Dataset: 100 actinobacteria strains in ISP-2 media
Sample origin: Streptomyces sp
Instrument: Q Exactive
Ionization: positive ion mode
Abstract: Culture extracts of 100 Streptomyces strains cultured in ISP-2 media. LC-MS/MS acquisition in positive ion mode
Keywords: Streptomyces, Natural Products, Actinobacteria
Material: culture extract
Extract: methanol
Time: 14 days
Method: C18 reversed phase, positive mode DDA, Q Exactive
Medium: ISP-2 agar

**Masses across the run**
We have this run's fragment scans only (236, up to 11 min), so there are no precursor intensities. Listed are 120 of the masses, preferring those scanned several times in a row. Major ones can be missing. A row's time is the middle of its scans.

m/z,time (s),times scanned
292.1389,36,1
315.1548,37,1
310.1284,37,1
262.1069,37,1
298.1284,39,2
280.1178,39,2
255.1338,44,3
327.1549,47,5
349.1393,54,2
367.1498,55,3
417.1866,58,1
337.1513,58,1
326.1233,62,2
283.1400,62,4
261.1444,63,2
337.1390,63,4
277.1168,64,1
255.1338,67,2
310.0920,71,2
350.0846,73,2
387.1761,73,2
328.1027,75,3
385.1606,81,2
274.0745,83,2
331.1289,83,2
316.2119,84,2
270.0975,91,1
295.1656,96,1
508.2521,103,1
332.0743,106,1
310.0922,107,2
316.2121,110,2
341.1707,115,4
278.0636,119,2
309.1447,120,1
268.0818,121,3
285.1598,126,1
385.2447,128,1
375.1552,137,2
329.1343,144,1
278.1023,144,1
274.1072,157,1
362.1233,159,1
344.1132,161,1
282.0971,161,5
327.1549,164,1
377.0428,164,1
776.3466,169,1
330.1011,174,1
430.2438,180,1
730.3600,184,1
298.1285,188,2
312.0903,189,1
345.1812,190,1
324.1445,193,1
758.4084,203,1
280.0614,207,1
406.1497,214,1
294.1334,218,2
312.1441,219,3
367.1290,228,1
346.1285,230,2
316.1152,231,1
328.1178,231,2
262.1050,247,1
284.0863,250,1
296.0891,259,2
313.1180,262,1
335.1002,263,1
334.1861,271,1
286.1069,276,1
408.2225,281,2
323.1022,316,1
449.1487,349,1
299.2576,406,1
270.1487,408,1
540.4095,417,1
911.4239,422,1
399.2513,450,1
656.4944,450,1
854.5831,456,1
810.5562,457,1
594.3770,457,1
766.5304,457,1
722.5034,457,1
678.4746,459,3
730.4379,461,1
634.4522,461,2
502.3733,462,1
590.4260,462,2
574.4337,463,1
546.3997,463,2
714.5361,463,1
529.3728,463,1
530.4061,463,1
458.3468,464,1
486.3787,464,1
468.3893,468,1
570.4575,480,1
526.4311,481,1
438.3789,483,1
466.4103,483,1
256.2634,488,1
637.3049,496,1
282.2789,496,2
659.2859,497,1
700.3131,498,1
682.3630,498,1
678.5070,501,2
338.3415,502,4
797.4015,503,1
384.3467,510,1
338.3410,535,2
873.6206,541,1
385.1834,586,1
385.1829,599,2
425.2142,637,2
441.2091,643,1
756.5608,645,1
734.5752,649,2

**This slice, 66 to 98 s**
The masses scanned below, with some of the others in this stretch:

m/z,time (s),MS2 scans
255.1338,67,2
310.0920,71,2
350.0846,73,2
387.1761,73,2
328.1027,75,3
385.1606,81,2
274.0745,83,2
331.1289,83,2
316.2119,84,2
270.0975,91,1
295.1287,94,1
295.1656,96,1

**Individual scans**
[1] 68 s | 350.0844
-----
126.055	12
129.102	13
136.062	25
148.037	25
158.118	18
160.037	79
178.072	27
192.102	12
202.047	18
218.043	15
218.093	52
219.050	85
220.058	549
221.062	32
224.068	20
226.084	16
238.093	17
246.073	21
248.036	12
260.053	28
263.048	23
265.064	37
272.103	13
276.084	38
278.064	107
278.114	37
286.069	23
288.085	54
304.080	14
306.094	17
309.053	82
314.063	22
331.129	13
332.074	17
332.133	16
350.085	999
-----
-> Ion C14H17NNaO8+, likely [M+Na]+ of C14H17NO8; structure open. (p = 0.93).
Annotated peaks:
- 148.037 = C6H7NNaO2+
- 160.037 = C7H7NNaO2+
- 219.050 = C8H11O7+
- 220.058 = C9H11NNaO4+
- 260.053 = C11H11NNaO5+
- 276.084 = C12H15NNaO5+
- 278.064 = C11H13NNaO6+
- 286.069 = C13H13NNaO5+
- 288.085 = C13H15NNaO5+
- 350.085 = C14H17NNaO8+ precursor

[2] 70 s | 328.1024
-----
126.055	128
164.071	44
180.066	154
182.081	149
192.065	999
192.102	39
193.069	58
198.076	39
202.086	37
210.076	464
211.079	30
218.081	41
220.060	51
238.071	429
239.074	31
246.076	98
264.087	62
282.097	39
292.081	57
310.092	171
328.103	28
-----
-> Appears at about the same time as scan 1, and the two masses fit one molecule, C14H17NO8, as [M+Na]+ there and [M+H]+ here. That would make the ion C14H18NO8+.
Annotated peaks:
- 126.055 = C6H8NO2+
- 164.071 = C9H10NO2+
- 180.066 = C9H10NO3+
- 182.081 = C9H12NO3+
- 192.065 = C10H10NO3+
- 210.076 = C10H12NO4+
- 218.081 = C12H12NO3+
- 220.060 = C11H10NO4+
- 238.071 = C11H12NO5+
- 246.076 = C13H12NO4+
- 264.087 = C13H14NO5+
- 292.081 = C14H14NO6+
- 310.092 = C14H16NO7+
- 328.103 = C14H18NO8+ precursor

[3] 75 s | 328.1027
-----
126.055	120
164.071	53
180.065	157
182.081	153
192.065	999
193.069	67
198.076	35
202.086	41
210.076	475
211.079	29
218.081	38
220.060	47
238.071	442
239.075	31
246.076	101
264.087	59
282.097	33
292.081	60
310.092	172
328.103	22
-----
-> Comes out with scan 1, and the two masses fit one molecule, C14H17NO8, as [M+Na]+ there and [M+H]+ here. So this ion is probably C14H18NO8+.
Annotated peaks:
- 126.055 = C6H8NO2+
- 164.071 = C9H10NO2+
- 180.065 = C9H10NO3+
- 182.081 = C9H12NO3+
- 192.065 = C10H10NO3+
- 202.086 = C12H12NO2+
- 210.076 = C10H12NO4+
- 220.060 = C11H10NO4+
- 238.071 = C11H12NO5+
- 246.076 = C13H12NO4+
- 264.087 = C13H14NO5+
- 292.081 = C14H14NO6+
- 310.092 = C14H16NO7+
- 328.103 = C14H18NO8+ precursor

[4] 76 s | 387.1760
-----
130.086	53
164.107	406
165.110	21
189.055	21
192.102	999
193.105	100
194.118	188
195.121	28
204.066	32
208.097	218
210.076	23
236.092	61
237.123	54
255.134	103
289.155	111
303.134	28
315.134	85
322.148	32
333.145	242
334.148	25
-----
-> Ion C17H27N2O8+, likely [M+H]+ of C17H26N2O8; structure open. (p = 0.86).
Annotated peaks:
- 130.086 = C6H12NO2+
- 164.107 = C10H14NO+
- 192.102 = C11H14NO2+
- 194.118 = C11H16NO2+
- 208.097 = C11H14NO3+
- 236.092 = C12H14NO4+
- 237.123 = C12H17N2O3+
- 255.134 = C12H19N2O4+
- 289.155 = C16H21N2O3+
- 315.134 = C17H19N2O4+
- 333.145 = C17H21N2O5+

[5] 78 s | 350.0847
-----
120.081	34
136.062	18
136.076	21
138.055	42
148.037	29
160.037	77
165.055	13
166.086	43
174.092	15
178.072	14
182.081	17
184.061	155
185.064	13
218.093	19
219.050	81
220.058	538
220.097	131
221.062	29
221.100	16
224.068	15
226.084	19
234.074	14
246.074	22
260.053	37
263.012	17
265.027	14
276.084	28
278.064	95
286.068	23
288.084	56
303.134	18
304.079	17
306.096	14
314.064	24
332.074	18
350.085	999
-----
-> Ion C14H17NNaO8+, likely [M+Na]+ of C14H17NO8; structure open. (p = 0.91).
Annotated peaks:
- 120.081 = C8H10N+
- 138.055 = C7H8NO2+
- 148.037 = C6H7NNaO2+
- 160.037 = C7H7NNaO2+
- 166.086 = C9H12NO2+
- 184.061 = C8H10NO4+
- 219.050 = C8H11O7+
- 220.058 = C9H11NNaO4+
- 220.097 = C12H14NO3+
- 246.074 = C11H13NNaO4+
- 260.053 = C11H11NNaO5+
- 276.084 = C12H15NNaO5+
- 278.064 = C11H13NNaO6+
- 286.068 = C13H13NNaO5+
- 288.084 = C13H15NNaO5+
- 350.085 = C14H17NNaO8+ precursor

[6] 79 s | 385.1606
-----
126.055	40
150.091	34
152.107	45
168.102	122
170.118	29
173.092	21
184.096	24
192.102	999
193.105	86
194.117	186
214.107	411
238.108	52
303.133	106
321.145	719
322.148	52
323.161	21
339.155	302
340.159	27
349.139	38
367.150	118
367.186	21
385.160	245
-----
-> Ion C17H25N2O8+, likely [M+H]+ of C17H24N2O8; structure open. (p = 0.95).
Annotated peaks:
- 152.107 = C9H14NO+
- 168.102 = C9H14NO2+
- 192.102 = C11H14NO2+
- 194.117 = C11H16NO2+
- 214.107 = C10H16NO4+
- 238.108 = C12H16NO4+
- 303.133 = C16H19N2O4+
- 321.145 = C16H21N2O5+
- 339.155 = C16H23N2O6+
- 367.150 = C17H23N2O7+
- 385.160 = C17H25N2O8+ precursor

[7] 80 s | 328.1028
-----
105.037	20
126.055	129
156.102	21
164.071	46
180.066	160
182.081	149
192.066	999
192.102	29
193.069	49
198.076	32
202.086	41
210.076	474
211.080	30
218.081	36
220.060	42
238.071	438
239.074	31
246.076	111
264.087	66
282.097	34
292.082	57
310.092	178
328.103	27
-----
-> This mass peaks at the same time as that of scan 1, and the two masses fit one molecule, C14H17NO8, as [M+Na]+ there and [M+H]+ here. The ion is then C14H18NO8+.
Annotated peaks:
- 126.055 = C6H8NO2+
- 164.071 = C9H10NO2+
- 180.066 = C9H10NO3+
- 182.081 = C9H12NO3+
- 192.066 = C10H10NO3+
- 202.086 = C12H12NO2+
- 210.076 = C10H12NO4+
- 220.060 = C11H10NO4+
- 238.071 = C11H12NO5+
- 246.076 = C13H12NO4+
- 264.087 = C13H14NO5+
- 292.082 = C14H14NO6+
- 310.092 = C14H16NO7+
- 328.103 = C14H18NO8+ precursor

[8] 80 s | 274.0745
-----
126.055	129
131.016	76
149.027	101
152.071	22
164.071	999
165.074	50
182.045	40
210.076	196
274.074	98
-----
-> Ion C11H16NO5S+, likely [M+H]+ of C11H15NO5S; structure open. (p = 0.95).
Annotated peaks:
- 126.055 = C6H8NO2+
- 131.016 = C5H7O2S+
- 149.027 = C5H9O3S+
- 164.071 = C9H10NO2+
- 182.045 = C8H8NO4+
- 210.076 = C10H12NO4+
- 274.074 = C11H16NO5S+ precursor

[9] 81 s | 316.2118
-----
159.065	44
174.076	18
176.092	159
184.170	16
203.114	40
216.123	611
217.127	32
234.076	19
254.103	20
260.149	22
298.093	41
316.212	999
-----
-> Tentatively COC(=O)CCC(=O)OCCN1C(C)(C)CC(O)CC1(C)C (C16H29NO5, [M+H]+). (p = 0.62).
Annotated peaks:
- 159.065 = C7H11O4+
- 176.092 = C7H14NO4+
- 216.123 = C10H18NO4+
- 316.212 = C16H30NO5+ precursor
Possible structures for C16H29NO5 [M+H]+ (probability):
- COC(=O)CCC(=O)OCCN1C(C)(C)CC(O)CC1(C)C (0.62)
- C=C(CC(=O)OC)OOCCN1C(C)(C)CC(O)CC1(C)C (0.06)
- COC(=O)CCC(=O)OCCN1C(C)(C)CCC(O)C1(C)C (0.03)
- other (0.29)

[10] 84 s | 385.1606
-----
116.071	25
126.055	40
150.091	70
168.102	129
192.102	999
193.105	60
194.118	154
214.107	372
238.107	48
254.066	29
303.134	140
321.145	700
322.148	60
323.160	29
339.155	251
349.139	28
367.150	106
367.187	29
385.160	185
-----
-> Ion C17H25N2O8+, likely [M+H]+ of C17H24N2O8; structure open. (p = 0.95).
Annotated peaks:
- 150.091 = C9H12NO+
- 168.102 = C9H14NO2+
- 192.102 = C11H14NO2+
- 194.118 = C11H16NO2+
- 214.107 = C10H16NO4+
- 238.107 = C12H16NO4+
- 303.134 = C16H19N2O4+
- 321.145 = C16H21N2O5+
- 339.155 = C16H23N2O6+
- 367.150 = C17H23N2O7+
- 385.160 = C17H25N2O8+ precursor

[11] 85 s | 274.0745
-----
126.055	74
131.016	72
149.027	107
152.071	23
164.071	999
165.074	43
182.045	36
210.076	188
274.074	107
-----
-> Ion C11H16NO5S+, likely [M+H]+ of C11H15NO5S; structure open. (p = 0.95).
Annotated peaks:
- 126.055 = C6H8NO2+
- 131.016 = C5H7O2S+
- 149.027 = C5H9O3S+
- 164.071 = C9H10NO2+
- 210.076 = C10H12NO4+
- 274.074 = C11H16NO5S+ precursor

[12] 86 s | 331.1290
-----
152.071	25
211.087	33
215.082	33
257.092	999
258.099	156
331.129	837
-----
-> Ion formula probably C17H19N2O5+. (p = 0.69).
Annotated peaks:
- 257.092 = C14H13N2O3+
- 258.099 = C14H14N2O3+•
- 331.129 = C17H19N2O5+ precursor

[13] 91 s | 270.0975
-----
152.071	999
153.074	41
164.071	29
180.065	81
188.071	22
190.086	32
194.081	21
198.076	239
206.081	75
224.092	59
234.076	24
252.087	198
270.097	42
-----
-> Ion C12H16NO6+, likely [M+H]+ of C12H15NO6; structure open. (p = 0.85).
Annotated peaks:
- 152.071 = C8H10NO2+
- 180.065 = C9H10NO3+
- 198.076 = C9H12NO4+
- 206.081 = C11H12NO3+
- 224.092 = C11H14NO4+
- 252.087 = C12H14NO5+
- 270.097 = C12H16NO6+ precursor

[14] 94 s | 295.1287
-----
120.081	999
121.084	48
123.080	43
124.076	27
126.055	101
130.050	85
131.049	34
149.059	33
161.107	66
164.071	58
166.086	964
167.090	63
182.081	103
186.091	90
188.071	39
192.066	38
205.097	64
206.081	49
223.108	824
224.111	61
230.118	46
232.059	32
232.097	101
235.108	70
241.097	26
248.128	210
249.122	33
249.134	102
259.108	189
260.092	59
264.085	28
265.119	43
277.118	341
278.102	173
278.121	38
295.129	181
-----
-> Ion C14H19N2O5+, likely [M+H]+ of C14H18N2O5; structure open. (p = 0.83).
Annotated peaks:
- 120.081 = C8H10N+
- 123.080 = C8H11O+
- 126.055 = C6H8NO2+
- 130.050 = C5H8NO3+
- 161.107 = C10H13N2+
- 164.071 = C9H10NO2+
- 166.086 = C9H12NO2+
- 182.081 = C9H12NO3+
- 186.091 = C12H12NO+
- 205.097 = C11H13N2O2+
- 206.081 = C11H12NO3+
- 223.108 = C11H15N2O3+
- 232.097 = C13H14NO3+
- 235.108 = C12H15N2O3+
- 259.108 = C14H15N2O3+
- 260.092 = C14H14NO4+
- 265.119 = C13H17N2O4+
- 277.118 = C14H17N2O4+
- 278.102 = C14H16NO5+
- 295.129 = C14H19N2O5+ precursor

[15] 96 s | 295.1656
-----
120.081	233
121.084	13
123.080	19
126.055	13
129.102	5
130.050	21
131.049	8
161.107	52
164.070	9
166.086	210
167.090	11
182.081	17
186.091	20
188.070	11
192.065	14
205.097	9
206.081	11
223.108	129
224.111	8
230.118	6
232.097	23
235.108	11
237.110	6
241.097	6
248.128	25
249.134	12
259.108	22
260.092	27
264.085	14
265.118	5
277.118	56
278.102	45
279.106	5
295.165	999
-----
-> The ion is C15H23N2O4+. (p = 0.96).
Annotated peaks:
- 120.081 = C8H10N+
- 123.080 = C8H11O+
- 126.055 = C6H8NO2+
- 130.050 = C5H8NO3+
- 161.107 = C10H13N2+
- 166.086 = C9H12NO2+
- 182.081 = C9H12NO3+
- 186.091 = C12H12NO+
- 192.065 = C10H10NO3+
- 206.081 = C11H12NO3+
- 223.108 = C11H15N2O3+
- 232.097 = C13H14NO3+
- 235.108 = C12H15N2O3+
- 248.128 = C14H18NO3+
- 295.165 = C15H23N2O4+ precursor

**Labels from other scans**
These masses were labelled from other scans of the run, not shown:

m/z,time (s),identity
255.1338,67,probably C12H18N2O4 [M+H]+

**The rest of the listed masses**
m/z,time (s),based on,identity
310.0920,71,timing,probably [M+H-H2O]+ of the molecule that gives 328.1027 (C14H17NO8)
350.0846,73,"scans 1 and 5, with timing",probably [M+Na]+ of the molecule that gives 328.1027 (C14H17NO8)
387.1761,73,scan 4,probably C17H26N2O8 [M+H]+
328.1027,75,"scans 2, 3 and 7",probably C14H17NO8 [M+H]+
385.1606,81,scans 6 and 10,probably C17H24N2O8 [M+H]+
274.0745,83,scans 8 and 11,probably C11H15NO5S [M+H]+
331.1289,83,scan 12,tentatively C17H19N2O5+
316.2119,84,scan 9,"tentatively COC(=O)CCC(=O)OCCN1C(C)(C)CC(O)CC1(C)C, C16H29NO5 [M+H]+, usually a lab contaminant"
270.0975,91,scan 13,probably C12H15NO6 [M+H]+
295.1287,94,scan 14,probably C14H18N2O5 [M+H]+
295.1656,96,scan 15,C15H23N2O4+

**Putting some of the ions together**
- At 75 s, 3 masses probably come from one molecule, C14H17NO8: 328.1027 [M+H]+, 350.0846 [M+Na]+ and 310.0920 [M+H-H2O]+.